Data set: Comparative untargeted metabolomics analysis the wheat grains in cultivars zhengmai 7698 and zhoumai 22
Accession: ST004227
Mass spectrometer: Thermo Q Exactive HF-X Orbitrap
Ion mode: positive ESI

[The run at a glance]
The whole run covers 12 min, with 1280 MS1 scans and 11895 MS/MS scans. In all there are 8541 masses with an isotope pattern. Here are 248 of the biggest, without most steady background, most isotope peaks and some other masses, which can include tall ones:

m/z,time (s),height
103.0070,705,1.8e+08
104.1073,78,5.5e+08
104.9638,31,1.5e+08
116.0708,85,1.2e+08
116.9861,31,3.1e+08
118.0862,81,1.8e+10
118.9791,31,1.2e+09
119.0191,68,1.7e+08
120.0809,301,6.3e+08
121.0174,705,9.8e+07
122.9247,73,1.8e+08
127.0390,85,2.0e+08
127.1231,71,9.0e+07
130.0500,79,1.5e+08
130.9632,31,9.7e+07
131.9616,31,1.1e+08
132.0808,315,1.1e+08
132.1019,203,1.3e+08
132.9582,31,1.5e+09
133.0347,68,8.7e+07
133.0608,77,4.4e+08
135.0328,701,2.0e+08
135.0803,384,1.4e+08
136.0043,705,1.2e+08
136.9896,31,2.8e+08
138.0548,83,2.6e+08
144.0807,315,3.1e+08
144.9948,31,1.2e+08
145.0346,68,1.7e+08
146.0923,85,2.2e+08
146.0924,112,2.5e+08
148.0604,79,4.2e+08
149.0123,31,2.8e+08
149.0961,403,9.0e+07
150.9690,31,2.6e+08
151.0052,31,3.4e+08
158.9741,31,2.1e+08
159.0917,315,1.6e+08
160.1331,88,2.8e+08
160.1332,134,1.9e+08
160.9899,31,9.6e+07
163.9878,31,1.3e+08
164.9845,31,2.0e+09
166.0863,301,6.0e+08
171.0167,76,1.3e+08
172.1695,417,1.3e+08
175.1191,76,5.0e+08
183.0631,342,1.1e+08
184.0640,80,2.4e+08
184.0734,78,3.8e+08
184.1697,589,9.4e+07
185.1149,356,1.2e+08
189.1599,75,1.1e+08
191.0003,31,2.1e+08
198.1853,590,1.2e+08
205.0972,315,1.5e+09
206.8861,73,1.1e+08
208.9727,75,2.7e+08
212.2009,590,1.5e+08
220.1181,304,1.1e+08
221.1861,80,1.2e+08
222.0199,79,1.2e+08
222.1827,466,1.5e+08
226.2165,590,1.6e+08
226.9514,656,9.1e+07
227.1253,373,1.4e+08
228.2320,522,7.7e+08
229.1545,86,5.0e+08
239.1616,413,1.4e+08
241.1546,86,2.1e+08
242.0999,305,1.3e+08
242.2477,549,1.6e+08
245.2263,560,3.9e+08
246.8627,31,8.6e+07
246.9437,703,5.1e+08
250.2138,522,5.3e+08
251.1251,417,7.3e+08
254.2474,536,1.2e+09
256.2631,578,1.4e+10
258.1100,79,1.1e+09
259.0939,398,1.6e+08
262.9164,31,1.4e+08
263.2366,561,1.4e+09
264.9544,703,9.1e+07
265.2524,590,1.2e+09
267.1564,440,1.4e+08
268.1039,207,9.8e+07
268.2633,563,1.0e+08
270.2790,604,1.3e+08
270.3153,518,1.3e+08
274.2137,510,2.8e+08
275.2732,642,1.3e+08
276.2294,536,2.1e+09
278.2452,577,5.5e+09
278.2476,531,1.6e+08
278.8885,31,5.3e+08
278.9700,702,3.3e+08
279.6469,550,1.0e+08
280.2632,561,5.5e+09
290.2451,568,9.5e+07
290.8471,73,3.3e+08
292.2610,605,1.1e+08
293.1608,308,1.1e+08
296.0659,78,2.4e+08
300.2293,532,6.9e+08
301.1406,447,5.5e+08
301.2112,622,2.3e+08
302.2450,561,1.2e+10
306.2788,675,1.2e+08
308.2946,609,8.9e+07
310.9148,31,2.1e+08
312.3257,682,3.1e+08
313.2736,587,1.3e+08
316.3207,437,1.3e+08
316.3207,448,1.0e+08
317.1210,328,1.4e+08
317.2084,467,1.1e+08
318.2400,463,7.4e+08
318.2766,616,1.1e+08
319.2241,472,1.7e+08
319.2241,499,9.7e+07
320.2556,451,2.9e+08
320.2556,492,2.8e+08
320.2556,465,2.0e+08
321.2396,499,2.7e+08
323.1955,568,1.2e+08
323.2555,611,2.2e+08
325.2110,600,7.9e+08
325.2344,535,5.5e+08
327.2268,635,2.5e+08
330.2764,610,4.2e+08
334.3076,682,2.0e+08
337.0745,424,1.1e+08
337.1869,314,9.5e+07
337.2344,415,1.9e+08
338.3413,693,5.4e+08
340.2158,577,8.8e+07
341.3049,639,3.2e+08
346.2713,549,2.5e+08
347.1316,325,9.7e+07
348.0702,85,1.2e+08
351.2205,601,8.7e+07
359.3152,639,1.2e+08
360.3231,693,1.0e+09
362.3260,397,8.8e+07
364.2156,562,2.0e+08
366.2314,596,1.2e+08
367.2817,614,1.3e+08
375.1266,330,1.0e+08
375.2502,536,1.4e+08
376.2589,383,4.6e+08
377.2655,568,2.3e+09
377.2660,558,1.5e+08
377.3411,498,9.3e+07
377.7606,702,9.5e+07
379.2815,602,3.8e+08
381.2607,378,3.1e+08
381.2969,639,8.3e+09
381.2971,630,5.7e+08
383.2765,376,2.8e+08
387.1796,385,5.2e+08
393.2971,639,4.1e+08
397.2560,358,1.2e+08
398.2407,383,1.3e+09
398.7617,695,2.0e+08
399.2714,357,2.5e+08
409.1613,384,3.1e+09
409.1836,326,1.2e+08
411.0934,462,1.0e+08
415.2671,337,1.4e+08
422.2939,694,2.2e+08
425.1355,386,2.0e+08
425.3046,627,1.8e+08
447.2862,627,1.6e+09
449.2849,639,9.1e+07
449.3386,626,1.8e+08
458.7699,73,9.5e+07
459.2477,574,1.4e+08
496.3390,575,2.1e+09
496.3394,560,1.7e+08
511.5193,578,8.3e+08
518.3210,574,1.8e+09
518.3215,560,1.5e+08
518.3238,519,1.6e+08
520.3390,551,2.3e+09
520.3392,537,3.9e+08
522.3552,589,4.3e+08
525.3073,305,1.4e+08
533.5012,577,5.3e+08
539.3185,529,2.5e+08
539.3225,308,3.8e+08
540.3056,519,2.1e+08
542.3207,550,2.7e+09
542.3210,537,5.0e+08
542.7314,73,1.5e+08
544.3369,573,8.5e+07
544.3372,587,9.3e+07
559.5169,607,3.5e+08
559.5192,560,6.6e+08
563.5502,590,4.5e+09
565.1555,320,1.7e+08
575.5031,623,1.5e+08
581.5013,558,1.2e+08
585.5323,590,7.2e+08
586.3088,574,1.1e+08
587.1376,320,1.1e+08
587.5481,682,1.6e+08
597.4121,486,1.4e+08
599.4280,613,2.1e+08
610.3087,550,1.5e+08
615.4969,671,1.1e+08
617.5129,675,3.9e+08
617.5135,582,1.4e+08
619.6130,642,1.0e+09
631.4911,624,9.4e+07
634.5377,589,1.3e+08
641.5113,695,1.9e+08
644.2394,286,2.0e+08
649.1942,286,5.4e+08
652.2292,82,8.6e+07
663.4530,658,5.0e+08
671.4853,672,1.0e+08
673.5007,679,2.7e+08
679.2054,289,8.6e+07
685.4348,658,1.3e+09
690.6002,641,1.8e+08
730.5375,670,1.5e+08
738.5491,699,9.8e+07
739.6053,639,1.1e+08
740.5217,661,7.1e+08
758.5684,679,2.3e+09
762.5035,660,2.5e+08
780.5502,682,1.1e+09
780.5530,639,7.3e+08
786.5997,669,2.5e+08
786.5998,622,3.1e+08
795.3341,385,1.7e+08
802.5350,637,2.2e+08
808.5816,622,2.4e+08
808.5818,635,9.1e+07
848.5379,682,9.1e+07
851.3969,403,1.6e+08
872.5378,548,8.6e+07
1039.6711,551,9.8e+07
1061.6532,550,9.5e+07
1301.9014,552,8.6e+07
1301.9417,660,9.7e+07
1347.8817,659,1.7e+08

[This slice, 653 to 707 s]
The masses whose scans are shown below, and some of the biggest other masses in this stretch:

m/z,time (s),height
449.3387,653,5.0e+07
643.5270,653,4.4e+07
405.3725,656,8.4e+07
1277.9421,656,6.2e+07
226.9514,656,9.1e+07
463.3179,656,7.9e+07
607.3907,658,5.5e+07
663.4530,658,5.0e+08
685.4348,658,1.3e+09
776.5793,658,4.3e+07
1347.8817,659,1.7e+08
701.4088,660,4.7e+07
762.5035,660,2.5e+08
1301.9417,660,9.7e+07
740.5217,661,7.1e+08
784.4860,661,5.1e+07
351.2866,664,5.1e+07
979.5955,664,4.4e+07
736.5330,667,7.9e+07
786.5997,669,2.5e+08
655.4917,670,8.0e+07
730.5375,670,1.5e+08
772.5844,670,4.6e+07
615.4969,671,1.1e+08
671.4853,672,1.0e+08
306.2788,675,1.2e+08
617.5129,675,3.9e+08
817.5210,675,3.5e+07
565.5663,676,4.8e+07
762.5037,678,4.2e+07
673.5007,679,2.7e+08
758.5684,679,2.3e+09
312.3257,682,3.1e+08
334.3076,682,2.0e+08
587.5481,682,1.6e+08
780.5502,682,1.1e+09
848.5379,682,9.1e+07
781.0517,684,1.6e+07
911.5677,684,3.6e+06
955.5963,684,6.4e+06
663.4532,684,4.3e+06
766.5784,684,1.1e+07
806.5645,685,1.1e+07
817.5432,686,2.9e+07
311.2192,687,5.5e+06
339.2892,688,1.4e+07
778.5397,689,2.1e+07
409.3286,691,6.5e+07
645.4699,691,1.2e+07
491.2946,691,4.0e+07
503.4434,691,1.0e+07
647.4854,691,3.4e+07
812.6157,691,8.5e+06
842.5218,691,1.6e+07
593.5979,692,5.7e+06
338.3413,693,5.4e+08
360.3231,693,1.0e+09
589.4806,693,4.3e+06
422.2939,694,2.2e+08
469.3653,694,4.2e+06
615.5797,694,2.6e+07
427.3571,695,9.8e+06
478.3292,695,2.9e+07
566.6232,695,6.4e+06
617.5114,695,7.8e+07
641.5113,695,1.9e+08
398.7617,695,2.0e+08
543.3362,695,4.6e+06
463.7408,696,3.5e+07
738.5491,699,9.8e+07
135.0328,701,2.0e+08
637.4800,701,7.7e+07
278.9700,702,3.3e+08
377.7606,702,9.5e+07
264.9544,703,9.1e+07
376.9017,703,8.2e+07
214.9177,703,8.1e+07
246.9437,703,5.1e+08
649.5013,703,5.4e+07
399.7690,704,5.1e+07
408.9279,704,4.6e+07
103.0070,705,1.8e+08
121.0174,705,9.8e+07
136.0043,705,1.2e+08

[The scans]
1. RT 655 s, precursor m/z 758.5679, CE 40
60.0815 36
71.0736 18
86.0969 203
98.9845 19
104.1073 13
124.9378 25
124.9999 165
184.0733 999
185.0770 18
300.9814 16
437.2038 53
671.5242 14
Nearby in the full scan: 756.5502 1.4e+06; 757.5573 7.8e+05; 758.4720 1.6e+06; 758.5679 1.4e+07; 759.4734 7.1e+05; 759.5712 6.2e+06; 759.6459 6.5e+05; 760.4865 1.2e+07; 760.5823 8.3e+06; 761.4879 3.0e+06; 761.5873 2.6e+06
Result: Level 3: PC 34:2 | C42H80NO8P | [M+H]+.

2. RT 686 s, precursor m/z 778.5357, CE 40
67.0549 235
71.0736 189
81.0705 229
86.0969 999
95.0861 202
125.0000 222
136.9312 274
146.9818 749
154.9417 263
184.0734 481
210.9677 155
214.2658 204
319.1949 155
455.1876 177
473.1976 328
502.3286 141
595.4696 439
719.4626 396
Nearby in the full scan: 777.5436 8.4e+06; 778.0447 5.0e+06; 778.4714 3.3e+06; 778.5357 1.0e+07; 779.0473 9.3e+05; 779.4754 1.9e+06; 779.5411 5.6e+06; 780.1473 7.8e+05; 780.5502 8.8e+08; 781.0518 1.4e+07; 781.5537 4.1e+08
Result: Neutral losses: C3H9N to 719.4626. Ion C42H78NNaO8P+, likely [M+Na]+ of C42H78NO8P; structure open. Likely class: Glycerophospholipids.

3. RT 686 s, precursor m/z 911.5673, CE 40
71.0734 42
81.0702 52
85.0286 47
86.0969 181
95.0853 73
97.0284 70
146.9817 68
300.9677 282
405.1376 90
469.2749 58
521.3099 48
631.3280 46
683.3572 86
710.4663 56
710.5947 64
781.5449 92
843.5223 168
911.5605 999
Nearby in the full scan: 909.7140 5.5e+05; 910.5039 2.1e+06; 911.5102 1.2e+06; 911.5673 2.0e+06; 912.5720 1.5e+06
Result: By mass alone: 95.0853 C7H11+, 86.0969 C5H12N+, 85.0286 C4H5O2+, 81.0702 C6H9+. Often a marker: 86.0969 (leucine or isoleucine immonium); isomers are possible. No confident formula. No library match.

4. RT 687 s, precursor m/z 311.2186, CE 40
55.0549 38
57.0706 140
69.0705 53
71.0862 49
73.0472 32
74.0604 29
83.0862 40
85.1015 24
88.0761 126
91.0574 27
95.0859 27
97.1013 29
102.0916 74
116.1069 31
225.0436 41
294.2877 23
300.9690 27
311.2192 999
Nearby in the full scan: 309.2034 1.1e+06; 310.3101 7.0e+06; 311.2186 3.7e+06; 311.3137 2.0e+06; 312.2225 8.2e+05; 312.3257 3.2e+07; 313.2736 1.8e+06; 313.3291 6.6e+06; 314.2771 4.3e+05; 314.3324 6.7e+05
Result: Best ion formula, uncertain: C16H32NaO4+.

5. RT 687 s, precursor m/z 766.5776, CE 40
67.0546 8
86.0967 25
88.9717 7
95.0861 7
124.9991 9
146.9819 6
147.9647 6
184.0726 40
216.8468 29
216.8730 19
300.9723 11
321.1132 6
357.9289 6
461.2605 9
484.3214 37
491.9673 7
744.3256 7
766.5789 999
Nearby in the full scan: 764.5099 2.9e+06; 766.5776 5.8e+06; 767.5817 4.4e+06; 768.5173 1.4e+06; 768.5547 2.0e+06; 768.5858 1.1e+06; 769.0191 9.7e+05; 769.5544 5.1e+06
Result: By mass alone: 95.0861 C7H11+, 86.0967 C5H12N+, 67.0546 C5H7+. No confident formula. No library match.

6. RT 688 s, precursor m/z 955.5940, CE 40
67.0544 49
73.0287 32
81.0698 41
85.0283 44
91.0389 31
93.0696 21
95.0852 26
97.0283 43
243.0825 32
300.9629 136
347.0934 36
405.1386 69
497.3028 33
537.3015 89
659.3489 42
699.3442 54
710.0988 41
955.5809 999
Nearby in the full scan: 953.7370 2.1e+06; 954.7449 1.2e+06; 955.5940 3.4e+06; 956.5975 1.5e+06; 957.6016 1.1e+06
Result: By mass alone: 91.0389 C3H7O3+, 85.0283 C4H5O2+, 81.0698 C6H9+, 73.0287 C3H5O2+, 67.0544 C5H7+. No confident formula. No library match.

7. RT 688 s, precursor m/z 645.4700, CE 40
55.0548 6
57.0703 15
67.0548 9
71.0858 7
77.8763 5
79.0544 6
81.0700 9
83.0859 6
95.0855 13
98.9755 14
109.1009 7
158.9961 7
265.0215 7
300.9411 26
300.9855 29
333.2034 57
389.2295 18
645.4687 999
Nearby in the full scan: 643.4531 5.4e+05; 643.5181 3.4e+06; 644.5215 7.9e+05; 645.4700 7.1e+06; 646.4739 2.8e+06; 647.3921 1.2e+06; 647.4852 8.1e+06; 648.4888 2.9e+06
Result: Best ion formula, uncertain: C37H66NaO7+. A better scan would help confirm this.

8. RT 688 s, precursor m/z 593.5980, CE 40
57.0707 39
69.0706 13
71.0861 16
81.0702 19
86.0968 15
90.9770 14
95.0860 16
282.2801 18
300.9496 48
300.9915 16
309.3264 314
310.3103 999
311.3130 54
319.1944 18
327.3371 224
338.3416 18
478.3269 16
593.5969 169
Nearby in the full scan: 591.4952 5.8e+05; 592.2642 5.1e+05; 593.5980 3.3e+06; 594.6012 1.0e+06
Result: [M+H]+ of C38H76N2O2; probably CCCCCCCCCCCCCCCCCC(=O)NCCNC(=O)CCCCCCCCCCCCCCCCC or a near isomer. Likely class: Fatty Acyls.

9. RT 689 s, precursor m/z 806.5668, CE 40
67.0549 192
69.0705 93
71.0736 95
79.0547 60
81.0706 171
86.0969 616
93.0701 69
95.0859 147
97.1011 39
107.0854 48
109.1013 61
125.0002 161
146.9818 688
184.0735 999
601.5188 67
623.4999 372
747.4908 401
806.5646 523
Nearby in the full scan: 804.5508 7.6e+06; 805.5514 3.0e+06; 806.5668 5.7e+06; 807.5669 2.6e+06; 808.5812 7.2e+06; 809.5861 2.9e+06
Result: Best ion formula, uncertain: C44H82NNaO8P+. Likely class: Glycerophospholipids.

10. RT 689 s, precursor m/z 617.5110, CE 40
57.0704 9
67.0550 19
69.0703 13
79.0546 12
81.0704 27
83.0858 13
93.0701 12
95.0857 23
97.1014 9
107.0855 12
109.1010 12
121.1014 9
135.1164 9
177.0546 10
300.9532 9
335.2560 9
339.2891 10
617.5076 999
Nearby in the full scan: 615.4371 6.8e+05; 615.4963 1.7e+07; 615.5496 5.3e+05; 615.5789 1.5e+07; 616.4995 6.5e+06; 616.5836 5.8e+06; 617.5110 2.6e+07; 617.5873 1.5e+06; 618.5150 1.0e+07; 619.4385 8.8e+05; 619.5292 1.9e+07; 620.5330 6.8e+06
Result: By mass alone: 95.0857 C7H11+, 83.0858 C6H11+, 81.0704 C6H9+, 69.0703 C5H9+, 67.0550 C5H7+. Tentative formulas, best first: C34H69N2O7+, score 0.71. If right, neutral C34H68N2O7, [M+H]+. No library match.

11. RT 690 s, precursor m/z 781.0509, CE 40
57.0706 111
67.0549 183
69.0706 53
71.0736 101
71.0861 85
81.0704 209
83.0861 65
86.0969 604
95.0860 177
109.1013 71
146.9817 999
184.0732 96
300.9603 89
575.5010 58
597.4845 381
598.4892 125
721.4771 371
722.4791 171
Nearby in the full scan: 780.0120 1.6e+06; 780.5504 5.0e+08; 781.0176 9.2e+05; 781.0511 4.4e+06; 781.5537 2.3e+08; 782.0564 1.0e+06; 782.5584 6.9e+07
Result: By mass alone: 95.0860 C7H11+, 86.0969 C5H12N+, 81.0704 C6H9+, 67.0549 C5H7+, 57.0706 C4H9+. No confident formula. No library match. The spectrum may be mixed.

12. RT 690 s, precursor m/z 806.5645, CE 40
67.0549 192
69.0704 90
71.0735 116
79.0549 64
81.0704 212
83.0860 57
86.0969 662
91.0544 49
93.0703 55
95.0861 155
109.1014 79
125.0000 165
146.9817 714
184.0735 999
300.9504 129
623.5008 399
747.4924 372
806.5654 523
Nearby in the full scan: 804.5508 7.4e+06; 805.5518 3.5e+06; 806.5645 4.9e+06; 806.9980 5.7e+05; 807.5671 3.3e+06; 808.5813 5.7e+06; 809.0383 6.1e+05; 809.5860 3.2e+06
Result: Neutral losses: C3H9N to 747.4924. Best ion formula, uncertain: C44H82NNaO8P+. Likely class: Glycerophospholipids. A better scan would help confirm this.

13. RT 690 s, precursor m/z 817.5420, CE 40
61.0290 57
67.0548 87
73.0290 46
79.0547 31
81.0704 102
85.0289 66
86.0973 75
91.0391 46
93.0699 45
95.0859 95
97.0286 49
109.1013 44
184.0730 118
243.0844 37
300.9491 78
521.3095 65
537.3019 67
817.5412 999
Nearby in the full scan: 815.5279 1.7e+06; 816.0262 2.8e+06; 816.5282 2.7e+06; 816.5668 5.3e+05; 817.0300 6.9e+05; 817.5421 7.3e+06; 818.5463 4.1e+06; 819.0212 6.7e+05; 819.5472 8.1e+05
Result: By mass alone: 95.0859 C7H11+, 86.0973 C5H12N+, 85.0289 C4H5O2+, 81.0704 C6H9+, 67.0548 C5H7+. No confident formula. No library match.

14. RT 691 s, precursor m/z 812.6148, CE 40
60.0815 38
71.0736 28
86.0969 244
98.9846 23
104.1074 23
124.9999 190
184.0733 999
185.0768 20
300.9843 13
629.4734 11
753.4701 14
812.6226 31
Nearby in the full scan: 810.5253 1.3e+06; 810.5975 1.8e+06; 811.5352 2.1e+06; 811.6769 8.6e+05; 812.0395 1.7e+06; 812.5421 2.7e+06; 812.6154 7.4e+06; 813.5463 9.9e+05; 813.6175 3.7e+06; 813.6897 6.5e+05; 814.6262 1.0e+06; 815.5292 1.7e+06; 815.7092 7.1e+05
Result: PC 38:3, C46H86NO8P, [M+H]+; phosphatidylcholine by its class-specific fragments. Only the total of carbons and double bonds is known.

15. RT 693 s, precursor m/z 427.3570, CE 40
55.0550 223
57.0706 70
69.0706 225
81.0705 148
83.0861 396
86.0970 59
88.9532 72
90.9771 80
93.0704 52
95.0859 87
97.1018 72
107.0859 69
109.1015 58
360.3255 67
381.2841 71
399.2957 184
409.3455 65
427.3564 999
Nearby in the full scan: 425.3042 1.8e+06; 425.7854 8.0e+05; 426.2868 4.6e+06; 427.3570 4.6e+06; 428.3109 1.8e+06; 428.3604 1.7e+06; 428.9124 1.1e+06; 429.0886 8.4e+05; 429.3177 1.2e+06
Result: Level 4: C29H47O2+.

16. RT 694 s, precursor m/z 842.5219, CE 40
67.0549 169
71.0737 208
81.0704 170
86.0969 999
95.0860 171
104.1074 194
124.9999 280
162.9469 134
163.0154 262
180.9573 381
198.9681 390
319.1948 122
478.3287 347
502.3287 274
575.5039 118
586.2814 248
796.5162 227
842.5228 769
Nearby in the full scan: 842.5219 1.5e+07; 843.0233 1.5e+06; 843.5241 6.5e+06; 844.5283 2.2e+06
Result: Neutral losses: CH2O2 to 796.5162. By mass alone: 104.1074 C5H14NO+, 95.0860 C7H11+, 86.0969 C5H12N+, 81.0704 C6H9+, 67.0549 C5H7+. Often a marker: 104.1074 (choline); isomers are possible. No confident formula. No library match.

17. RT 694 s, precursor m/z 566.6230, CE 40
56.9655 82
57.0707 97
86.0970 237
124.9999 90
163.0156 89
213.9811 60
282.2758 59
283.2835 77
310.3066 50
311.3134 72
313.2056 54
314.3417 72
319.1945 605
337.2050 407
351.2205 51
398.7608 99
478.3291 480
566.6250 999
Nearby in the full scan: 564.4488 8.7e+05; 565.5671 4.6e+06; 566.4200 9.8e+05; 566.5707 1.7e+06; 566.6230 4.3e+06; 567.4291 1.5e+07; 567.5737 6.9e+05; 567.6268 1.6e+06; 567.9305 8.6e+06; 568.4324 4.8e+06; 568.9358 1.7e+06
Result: Best ion formula, uncertain: C38H80NO+. This spectrum alone may not be enough to confirm it. Some main peaks are unassigned, so the spectrum may be mixed.

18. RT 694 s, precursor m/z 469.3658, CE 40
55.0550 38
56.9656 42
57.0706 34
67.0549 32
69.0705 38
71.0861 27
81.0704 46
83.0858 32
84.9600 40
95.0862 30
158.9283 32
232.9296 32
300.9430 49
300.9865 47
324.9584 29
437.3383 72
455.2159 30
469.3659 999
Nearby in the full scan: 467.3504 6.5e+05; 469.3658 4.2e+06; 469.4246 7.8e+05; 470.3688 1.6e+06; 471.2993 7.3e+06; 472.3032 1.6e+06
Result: By mass alone: 81.0704 C6H9+, 69.0705 C5H9+, 67.0549 C5H7+, 57.0706 C4H9+, 55.0550 C4H7+. No confident formula. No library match.

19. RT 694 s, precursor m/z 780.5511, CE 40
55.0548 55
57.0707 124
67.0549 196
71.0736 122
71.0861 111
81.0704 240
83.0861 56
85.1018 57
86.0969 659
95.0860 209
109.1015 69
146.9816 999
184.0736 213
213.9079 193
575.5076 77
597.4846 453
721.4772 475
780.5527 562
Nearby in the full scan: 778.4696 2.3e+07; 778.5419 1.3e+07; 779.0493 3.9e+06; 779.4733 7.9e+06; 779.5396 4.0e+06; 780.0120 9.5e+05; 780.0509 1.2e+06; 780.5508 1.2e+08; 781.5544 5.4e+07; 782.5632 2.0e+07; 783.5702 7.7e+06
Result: This mass peaks at the same time as that of scan 1, and together they fit one molecule, C42H80NO8P, as [M+H]+ there and [M+Na]+ here. So this ion is probably C42H80NNaO8P+.

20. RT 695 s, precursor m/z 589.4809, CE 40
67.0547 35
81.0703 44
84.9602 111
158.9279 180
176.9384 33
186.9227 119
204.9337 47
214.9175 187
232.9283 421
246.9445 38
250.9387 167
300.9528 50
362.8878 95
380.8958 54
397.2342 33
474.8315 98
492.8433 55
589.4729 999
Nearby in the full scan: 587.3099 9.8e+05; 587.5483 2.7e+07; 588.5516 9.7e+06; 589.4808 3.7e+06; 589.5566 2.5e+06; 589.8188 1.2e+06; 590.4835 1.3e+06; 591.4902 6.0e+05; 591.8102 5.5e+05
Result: By mass alone: 81.0703 C6H9+, 67.0547 C5H7+. No confident formula. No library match.

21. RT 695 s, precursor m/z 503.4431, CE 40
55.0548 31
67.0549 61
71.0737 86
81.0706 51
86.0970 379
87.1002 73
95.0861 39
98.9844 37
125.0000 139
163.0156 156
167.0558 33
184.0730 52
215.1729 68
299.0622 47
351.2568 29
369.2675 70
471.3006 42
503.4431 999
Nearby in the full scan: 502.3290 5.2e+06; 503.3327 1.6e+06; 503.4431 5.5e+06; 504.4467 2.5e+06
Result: By mass alone: 95.0861 C7H11+, 86.0970 C5H12N+, 81.0706 C6H9+, 67.0549 C5H7+, 55.0548 C4H7+. No confident formula. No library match.

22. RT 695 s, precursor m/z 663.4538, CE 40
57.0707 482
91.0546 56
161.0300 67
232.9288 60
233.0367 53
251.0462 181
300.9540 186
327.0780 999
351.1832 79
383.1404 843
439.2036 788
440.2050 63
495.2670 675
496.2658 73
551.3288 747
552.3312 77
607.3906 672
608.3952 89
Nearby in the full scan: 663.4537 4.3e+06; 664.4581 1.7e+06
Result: Tentative: Tris(2,4-di-tert-butylphenyl)phosphate (C42H63O4P, [M+H]+), c1cc(OP(=O)(Oc2ccc(C(C)(C)C)cc2C(C)(C)C)Oc2ccc(C(C)(C)C)cc2C(C)(C)C)c(C(C)(C)C)cc1C(C)(C)C, or a close isomer. Compound class: Organic acids and derivatives > Organic phosphoric acids and derivatives.

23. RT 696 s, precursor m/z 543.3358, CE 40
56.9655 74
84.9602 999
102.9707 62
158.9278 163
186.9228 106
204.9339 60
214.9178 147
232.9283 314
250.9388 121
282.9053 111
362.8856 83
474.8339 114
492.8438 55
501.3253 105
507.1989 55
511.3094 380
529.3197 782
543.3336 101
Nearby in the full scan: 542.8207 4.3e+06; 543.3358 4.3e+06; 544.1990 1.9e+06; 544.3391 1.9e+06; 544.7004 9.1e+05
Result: Neutral losses: CH4O to 511.3094, C2H2O to 501.3253. No confident formula. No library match.

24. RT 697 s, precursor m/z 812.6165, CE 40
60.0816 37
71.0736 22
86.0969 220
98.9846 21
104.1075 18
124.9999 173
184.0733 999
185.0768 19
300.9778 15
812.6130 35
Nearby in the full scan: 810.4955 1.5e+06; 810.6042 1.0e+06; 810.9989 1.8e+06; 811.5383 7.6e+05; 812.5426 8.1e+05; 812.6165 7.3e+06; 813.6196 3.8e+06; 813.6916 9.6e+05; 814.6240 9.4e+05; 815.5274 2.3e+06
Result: Level 3: PC 38:3 | C46H86NO8P | [M+H]+.

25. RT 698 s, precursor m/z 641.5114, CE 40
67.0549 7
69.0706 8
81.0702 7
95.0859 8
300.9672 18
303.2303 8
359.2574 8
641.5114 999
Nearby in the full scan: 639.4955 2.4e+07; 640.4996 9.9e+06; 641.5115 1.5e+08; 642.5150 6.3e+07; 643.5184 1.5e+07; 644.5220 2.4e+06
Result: Composition C39H70NaO5+; not identified further. Likely class: Glycerolipids.

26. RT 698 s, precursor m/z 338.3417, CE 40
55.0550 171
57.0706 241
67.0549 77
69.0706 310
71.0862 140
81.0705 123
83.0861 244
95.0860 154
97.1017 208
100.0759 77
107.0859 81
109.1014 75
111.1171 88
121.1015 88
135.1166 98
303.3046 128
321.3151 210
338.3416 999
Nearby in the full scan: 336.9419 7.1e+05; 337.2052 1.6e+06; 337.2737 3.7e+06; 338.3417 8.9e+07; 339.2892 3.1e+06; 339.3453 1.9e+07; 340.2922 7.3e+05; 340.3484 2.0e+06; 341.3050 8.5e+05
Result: Neutral losses: NH3 to 321.3151, H2O + NH3 to 303.3046. Ion C22H44NO+, likely [M+H]+ of C22H43NO; structure open. Likely class: Fatty Acyls.

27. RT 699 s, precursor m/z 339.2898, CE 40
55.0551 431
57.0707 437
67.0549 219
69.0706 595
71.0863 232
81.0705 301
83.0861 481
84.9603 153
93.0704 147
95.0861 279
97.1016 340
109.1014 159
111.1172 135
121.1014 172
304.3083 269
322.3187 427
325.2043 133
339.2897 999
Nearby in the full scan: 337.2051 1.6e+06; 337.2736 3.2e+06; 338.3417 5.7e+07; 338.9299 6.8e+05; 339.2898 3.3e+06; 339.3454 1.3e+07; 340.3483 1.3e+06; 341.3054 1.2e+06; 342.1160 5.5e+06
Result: Composition C21H39O3+; not identified further. Likely class: Glycerolipids.

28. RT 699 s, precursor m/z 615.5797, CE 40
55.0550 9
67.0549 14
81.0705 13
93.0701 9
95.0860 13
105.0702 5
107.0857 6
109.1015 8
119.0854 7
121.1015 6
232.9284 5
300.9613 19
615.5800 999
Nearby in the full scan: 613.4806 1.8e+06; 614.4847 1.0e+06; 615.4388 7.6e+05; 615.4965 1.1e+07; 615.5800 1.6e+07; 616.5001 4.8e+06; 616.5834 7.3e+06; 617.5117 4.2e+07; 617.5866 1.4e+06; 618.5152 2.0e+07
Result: Elutes with scan 8, and the two masses fit one molecule, C38H76N2O2, as [M+H]+ there and [M+Na]+ here. The ion is then C38H76N2NaO2+.

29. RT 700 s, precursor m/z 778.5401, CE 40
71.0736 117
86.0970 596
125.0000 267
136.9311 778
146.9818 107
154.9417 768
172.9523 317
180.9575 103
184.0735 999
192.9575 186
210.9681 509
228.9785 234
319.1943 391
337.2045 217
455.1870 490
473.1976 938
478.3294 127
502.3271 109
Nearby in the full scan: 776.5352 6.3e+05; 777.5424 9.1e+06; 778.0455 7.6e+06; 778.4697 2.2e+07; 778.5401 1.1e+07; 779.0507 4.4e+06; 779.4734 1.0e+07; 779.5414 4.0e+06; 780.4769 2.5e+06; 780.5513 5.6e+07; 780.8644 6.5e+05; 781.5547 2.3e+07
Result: Best ion formula, uncertain: C44H77NO8P+. A better scan would help confirm this. The spectrum may be mixed.

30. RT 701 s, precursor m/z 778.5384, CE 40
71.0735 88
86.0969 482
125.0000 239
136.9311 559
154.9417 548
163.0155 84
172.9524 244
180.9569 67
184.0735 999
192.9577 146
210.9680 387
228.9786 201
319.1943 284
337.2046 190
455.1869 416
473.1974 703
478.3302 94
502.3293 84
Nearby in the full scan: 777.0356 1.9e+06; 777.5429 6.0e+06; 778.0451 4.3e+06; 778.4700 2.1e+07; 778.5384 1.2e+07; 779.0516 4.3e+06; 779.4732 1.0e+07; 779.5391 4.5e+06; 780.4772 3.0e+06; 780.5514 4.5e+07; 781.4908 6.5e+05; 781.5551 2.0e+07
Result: Best ion formula, uncertain: C44H77NO8P+. Likely class: Glycerophospholipids. A better scan would help confirm this. The spectrum may be mixed.

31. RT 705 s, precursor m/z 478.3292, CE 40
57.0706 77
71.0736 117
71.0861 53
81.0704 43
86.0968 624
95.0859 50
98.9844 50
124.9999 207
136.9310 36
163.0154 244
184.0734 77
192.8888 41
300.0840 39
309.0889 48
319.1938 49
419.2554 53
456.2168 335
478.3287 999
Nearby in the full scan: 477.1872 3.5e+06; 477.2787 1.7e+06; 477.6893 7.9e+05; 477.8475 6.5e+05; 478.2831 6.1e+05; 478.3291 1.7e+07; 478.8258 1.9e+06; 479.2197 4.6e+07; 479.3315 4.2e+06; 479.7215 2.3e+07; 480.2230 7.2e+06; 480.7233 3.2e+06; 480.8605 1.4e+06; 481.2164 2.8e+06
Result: Composition C24H49NO6P+; not identified further.

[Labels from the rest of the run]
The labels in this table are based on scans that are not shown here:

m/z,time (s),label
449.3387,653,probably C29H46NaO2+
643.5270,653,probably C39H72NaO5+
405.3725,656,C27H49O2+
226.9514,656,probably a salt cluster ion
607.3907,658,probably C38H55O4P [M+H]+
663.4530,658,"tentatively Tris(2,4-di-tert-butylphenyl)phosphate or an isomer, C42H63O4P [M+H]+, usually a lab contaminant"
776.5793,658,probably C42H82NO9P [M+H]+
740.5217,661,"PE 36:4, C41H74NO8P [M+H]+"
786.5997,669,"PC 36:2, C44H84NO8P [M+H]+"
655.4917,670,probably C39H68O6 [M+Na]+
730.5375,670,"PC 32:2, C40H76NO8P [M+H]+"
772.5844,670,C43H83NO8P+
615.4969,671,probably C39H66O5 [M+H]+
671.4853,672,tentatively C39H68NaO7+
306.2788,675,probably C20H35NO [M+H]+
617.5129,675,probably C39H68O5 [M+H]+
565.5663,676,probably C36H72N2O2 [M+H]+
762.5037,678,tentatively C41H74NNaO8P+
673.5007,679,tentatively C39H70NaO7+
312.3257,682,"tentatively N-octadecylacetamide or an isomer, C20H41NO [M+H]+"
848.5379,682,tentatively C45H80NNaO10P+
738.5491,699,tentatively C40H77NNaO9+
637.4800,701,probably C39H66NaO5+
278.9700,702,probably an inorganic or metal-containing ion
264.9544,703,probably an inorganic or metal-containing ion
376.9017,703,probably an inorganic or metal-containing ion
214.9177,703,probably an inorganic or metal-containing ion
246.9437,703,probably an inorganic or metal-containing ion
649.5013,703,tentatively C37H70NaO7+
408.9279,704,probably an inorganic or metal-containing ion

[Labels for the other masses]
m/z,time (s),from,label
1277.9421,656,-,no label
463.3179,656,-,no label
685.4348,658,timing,"probably [M+Na]+ of the molecule that gives 663.4530 (tentatively Tris(2,4-di-tert-butylphenyl)phosphate or an isomer), usually a lab contaminant"
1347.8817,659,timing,"probably [2M+Na]+ of the molecule that gives 663.4530 (tentatively Tris(2,4-di-tert-butylphenyl)phosphate or an isomer), usually a lab contaminant"
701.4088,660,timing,"probably [M+K]+ of the molecule that gives 663.4530 (tentatively Tris(2,4-di-tert-butylphenyl)phosphate or an isomer), usually a lab contaminant"
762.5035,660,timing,probably [M+Na]+ of the molecule that gives 740.5217 (PE 36:4)
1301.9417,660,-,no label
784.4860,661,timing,probably [M+2Na-H]+ of the molecule that gives 740.5217 (PE 36:4)
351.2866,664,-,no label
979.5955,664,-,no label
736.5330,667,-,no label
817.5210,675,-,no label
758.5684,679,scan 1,"PC 34:2, C42H80NO8P [M+H]+"
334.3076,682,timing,probably [M+Na]+ of the molecule that gives 312.3257 (tentatively N-octadecylacetamide or an isomer)
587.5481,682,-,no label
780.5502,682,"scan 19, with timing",probably [M+Na]+ of the molecule that gives 758.5684 (PC 34:2)
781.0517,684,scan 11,no label
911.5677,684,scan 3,no label
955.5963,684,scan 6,no label
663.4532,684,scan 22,"tentatively Tris(2,4-di-tert-butylphenyl)phosphate or an isomer, C42H63O4P [M+H]+, usually a lab contaminant"
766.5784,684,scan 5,no label
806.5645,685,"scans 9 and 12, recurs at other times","tentatively C44H82NNaO8P+ (perhaps background, or a peak's tail)"
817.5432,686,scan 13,no label
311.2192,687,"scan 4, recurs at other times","tentatively C16H32NaO4+ (perhaps background, or a peak's tail)"
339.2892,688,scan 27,C21H39O3+
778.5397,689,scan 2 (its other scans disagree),probably C42H78NO8P [M+Na]+
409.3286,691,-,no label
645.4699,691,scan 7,tentatively C37H66NaO7+
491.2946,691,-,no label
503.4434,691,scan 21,no label
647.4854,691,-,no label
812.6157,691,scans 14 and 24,"PC 38:3, C46H86NO8P [M+H]+"
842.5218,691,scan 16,no label
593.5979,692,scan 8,"likely CCCCCCCCCCCCCCCCCC(=O)NCCNC(=O)CCCCCCCCCCCCCCCCC or an isomer, C38H76N2O2 [M+H]+, usually a lab contaminant"
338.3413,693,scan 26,probably C22H43NO [M+H]+
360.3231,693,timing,probably [M+Na]+ of the molecule that gives 338.3413 (C22H43NO)
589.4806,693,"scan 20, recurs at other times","no label (perhaps background, or a peak's tail)"
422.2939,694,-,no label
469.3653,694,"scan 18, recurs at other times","no label (perhaps background, or a peak's tail)"
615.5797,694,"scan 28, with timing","probably [M+Na]+ of the molecule that gives 593.5979 (C38H76N2O2), usually a lab contaminant"
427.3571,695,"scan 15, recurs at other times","C29H47O2+ (perhaps background, or a peak's tail)"
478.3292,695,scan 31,C24H49NO6P+
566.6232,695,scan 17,tentatively C38H80NO+ (the spectrum may be mixed)
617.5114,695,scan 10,no label
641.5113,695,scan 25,C39H70NaO5+
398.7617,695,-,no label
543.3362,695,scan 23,no label
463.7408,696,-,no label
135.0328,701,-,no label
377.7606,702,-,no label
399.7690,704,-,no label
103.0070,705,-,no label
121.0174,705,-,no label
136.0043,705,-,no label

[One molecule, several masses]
- At 658 s, 4 masses probably come from one molecule, tentatively Tris(2,4-di-tert-butylphenyl)phosphate or an isomer (C42H63O4P), usually a lab contaminant: 663.4530 [M+H]+, 685.4348 [M+Na]+, 701.4088 [M+K]+ and 1347.8817 [2M+Na]+.
- At 661 s, 3 masses probably come from one molecule, PE 36:4 (C41H74NO8P): 740.5217 [M+H]+, 762.5035 [M+Na]+ and 784.4860 [M+2Na-H]+.
- At 679 s, 2 masses probably come from one molecule, PC 34:2 (C42H80NO8P): 758.5684 [M+H]+ and 780.5502 [M+Na]+.
- At 682 s, 2 masses probably come from one molecule, tentatively N-octadecylacetamide or an isomer (C20H41NO): 312.3257 [M+H]+ and 334.3076 [M+Na]+.
- At 692 s, 2 masses probably come from one molecule, likely CCCCCCCCCCCCCCCCCC(=O)NCCNC(=O)CCCCCCCCCCCCCCCCC or an isomer (C38H76N2O2), usually a lab contaminant: 593.5979 [M+H]+ and 615.5797 [M+Na]+.
- At 693 s, 2 masses probably come from one molecule, C22H43NO: 338.3413 [M+H]+ and 360.3231 [M+Na]+.